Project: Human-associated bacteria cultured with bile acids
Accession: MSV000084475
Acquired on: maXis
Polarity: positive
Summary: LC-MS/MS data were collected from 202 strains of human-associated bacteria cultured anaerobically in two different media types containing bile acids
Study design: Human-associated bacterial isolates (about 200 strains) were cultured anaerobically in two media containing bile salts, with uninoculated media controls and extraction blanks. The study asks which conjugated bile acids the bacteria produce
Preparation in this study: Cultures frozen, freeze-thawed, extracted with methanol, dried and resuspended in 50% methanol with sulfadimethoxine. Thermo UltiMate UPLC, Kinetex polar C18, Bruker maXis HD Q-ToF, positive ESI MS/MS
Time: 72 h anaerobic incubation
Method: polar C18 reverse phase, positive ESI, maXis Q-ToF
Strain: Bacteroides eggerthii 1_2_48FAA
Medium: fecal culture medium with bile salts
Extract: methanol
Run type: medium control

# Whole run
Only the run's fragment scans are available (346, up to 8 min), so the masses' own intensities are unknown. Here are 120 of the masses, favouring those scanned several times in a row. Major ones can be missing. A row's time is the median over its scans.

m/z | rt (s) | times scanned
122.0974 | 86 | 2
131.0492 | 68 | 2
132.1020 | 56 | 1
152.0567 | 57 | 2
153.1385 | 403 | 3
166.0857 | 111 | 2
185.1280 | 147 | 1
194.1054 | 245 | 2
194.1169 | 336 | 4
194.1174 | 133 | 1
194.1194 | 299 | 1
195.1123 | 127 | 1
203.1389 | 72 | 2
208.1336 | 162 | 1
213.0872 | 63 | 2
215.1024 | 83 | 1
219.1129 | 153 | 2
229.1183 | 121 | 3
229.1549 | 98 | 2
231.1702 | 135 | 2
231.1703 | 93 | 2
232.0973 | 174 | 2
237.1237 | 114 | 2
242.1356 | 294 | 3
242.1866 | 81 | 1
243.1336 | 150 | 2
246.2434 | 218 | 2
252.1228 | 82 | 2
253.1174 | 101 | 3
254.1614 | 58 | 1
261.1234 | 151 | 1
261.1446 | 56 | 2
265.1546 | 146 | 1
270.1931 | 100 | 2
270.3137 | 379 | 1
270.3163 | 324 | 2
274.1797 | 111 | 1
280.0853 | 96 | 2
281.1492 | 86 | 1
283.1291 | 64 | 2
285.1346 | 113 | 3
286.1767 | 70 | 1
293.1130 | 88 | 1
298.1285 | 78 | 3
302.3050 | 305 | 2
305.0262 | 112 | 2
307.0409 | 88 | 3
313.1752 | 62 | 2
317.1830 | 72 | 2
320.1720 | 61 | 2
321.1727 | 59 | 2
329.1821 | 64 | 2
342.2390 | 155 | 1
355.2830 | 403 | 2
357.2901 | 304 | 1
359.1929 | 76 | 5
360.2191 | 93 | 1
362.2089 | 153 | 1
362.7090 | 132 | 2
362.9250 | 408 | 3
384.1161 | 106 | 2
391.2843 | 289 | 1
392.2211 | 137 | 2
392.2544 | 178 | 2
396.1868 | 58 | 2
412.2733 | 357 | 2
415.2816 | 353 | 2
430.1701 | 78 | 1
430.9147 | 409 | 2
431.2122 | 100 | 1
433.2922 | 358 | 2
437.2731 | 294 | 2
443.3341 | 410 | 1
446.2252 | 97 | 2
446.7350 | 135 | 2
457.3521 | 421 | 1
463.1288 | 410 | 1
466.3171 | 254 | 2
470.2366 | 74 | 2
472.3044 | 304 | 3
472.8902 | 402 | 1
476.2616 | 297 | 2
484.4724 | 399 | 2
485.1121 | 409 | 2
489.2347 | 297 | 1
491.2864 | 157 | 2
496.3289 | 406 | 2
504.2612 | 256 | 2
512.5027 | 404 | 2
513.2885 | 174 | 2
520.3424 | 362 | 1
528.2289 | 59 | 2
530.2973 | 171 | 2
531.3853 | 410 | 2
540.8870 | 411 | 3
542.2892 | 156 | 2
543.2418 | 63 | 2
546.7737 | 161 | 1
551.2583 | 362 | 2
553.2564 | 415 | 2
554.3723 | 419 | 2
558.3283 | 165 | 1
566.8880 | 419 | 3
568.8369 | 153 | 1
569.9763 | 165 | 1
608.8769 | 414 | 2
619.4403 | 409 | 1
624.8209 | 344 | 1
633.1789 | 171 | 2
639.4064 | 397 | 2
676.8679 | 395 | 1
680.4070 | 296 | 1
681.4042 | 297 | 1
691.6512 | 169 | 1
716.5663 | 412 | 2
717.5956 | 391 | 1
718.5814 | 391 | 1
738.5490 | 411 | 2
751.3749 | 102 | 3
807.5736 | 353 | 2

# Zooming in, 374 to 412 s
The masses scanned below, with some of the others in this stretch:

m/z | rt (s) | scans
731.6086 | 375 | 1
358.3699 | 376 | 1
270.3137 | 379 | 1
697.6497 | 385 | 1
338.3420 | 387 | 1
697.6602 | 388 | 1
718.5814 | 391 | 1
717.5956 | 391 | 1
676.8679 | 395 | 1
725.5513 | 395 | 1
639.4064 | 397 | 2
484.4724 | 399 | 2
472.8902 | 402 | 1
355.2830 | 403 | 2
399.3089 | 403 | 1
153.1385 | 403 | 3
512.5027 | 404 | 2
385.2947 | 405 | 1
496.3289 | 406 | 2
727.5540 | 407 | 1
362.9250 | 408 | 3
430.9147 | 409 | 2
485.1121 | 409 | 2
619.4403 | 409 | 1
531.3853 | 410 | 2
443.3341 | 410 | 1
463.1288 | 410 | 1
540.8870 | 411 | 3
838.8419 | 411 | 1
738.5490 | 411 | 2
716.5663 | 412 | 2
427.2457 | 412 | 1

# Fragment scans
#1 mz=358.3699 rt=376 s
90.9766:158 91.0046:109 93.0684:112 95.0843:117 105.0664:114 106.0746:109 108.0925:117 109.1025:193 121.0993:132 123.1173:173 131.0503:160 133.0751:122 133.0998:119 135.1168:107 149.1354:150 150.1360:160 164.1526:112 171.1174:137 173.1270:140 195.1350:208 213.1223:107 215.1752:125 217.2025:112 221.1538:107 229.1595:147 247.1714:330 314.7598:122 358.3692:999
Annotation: Tentative composition C22H48NO2+. This scan alone may not settle the call.

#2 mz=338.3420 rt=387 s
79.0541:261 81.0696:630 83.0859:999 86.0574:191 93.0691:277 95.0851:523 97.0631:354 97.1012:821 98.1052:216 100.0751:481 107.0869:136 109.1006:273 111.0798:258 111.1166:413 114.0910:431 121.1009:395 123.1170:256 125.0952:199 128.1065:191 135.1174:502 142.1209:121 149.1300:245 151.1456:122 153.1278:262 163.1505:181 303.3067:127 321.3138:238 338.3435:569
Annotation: Peaks explained: 97.1012 C7H13+, 83.0859 C6H11+, 81.0696 C6H9+. Ion C22H44NO+, likely [M+H]+ of C22H43NO; structure open. (p = 0.96) Likely class: Fatty Acyls.

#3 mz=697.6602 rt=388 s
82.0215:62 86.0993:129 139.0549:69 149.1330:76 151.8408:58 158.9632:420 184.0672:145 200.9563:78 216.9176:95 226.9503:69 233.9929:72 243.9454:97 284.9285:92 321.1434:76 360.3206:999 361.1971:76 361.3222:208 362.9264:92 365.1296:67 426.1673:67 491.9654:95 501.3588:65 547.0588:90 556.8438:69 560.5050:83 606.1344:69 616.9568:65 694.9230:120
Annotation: Comes out with scan 2, and together they fit one molecule, C22H43NO, as [M+H]+ there and [2M+Na]+ here. That would make the ion C44H86N2NaO2+.

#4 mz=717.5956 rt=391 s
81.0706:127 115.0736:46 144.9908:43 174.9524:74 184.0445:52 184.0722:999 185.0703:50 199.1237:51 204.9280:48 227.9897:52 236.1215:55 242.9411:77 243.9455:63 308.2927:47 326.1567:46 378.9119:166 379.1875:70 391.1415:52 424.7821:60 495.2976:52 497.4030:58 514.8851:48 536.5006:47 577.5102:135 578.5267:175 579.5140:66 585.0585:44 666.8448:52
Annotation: A weak lead: SM 35:1;O2, C40H81N2O6P, [M+H]+. This scan alone may not settle the call. (p = 0.66)

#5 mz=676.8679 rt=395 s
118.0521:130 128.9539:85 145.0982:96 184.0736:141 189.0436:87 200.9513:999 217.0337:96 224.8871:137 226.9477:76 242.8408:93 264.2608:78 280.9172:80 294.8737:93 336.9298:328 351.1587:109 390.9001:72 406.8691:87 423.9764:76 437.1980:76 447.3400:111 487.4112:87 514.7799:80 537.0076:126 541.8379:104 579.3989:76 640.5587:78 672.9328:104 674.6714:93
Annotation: Likely inorganic or metal-containing ion. This scan alone may not settle the call. (p = 0.69)

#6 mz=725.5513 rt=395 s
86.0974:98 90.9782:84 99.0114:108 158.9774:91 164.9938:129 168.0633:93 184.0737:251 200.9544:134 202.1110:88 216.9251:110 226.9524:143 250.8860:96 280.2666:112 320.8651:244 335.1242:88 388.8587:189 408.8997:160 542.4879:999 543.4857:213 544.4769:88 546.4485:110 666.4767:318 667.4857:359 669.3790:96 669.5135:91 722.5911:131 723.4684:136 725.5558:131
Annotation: Precursor loses C3H9N to 666.4767. By mass alone: 86.0974 C5H12N+.

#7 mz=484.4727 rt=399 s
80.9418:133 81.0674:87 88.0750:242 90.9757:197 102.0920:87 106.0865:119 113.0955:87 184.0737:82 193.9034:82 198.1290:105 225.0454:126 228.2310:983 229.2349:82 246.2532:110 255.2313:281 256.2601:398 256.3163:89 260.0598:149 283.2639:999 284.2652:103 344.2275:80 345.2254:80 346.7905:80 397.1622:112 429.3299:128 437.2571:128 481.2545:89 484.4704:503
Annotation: Fragments: 283.2639 C18H35O2+, 255.2313 C16H31O2+, 228.2310 C14H30NO+. Tentative composition C30H62NO3+. (p = 0.87)

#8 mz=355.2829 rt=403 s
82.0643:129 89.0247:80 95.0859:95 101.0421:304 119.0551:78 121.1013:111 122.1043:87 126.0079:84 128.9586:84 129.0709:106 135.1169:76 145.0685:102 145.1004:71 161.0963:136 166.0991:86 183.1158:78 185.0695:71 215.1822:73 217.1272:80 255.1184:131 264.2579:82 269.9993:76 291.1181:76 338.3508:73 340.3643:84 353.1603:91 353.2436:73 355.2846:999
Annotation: Tentative composition C21H39O4+. This scan alone may not settle the call.

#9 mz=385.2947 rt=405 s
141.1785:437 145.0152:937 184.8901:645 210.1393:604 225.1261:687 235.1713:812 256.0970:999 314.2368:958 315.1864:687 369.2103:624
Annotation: Likely siloxane background ion. This scan alone may not settle the call. (p = 0.76)

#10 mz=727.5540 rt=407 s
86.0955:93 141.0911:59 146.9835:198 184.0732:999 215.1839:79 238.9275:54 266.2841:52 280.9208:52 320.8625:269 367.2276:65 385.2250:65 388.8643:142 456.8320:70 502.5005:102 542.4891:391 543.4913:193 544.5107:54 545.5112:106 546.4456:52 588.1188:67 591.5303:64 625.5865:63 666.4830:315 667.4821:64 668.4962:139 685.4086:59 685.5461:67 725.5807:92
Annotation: By mass alone: 141.0911 C8H13O2+, 86.0955 C5H12N+.

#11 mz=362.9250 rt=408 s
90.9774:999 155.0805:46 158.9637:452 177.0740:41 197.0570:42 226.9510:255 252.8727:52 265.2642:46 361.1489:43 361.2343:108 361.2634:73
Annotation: Likely salt cluster ion. (p = 0.80)

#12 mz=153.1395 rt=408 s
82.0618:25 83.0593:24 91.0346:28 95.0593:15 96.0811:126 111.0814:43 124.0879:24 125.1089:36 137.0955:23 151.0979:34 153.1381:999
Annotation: Ion formula C9H17N2+; adduct and structure open. This scan alone may not settle the call.

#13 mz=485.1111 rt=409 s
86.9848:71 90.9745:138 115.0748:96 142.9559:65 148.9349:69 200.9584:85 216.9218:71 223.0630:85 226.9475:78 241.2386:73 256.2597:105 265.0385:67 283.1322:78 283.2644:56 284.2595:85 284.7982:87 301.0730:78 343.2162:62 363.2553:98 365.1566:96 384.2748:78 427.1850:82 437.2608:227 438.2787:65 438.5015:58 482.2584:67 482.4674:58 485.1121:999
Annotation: Tentative composition C23H21F3N2NaO3S+. This ion alone may not settle the call.

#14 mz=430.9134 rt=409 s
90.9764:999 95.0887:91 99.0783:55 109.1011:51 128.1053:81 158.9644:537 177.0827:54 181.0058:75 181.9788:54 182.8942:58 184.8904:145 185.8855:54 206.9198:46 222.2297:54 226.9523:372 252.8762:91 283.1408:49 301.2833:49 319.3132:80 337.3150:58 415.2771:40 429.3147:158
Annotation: Likely salt cluster ion. (p = 0.80)

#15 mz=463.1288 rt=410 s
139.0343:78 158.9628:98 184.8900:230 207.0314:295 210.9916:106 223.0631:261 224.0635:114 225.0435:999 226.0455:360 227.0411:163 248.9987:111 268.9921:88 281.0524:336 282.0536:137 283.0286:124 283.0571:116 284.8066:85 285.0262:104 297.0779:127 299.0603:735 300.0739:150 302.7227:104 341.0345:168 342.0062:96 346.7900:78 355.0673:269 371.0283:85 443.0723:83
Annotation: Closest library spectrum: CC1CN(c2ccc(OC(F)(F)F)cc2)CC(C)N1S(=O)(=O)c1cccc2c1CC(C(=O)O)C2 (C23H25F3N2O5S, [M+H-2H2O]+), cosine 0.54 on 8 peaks; too weak to name it.

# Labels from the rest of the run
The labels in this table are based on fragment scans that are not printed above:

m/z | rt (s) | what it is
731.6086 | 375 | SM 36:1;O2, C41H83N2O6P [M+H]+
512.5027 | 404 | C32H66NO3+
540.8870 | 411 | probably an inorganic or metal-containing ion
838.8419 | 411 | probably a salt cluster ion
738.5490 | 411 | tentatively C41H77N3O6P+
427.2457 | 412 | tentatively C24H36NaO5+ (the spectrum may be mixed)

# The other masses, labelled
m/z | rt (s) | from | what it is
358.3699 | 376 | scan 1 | tentatively C22H48NO2+
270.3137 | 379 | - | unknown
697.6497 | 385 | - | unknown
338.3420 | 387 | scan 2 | probably C22H43NO [M+H]+
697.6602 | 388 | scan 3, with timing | probably [2M+Na]+ of the molecule that gives 338.3420 (C22H43NO)
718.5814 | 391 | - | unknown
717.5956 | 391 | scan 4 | tentatively SM 35:1;O2, C40H81N2O6P [M+H]+
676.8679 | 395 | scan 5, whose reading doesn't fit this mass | unknown
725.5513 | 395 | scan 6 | unknown
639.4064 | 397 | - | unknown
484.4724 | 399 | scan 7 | tentatively C30H62NO3+
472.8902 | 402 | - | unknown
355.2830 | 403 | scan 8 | tentatively C21H39O4+, in a PEG-type series, so probably a contaminant
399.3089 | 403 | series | likely a PEG-type polymer or detergent, one of a series with steps of C2H4O
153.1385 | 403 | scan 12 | probably C9H17N2+
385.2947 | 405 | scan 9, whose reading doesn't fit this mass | unknown
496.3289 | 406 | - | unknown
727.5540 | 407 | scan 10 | unknown
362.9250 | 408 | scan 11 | probably a salt cluster ion
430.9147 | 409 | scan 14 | probably a salt cluster ion
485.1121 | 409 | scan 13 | tentatively C23H21F3N2NaO3S+
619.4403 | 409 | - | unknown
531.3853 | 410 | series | likely a PEG-type polymer or detergent, one of a series with steps of C2H4O
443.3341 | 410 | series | likely a PEG-type polymer or detergent, one of a series with steps of C2H4O
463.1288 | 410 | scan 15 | unknown
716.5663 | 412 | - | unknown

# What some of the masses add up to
- At 387 s, 2 masses probably come from one molecule, C22H43NO: 338.3420 [M+H]+ and 697.6602 [2M+Na]+.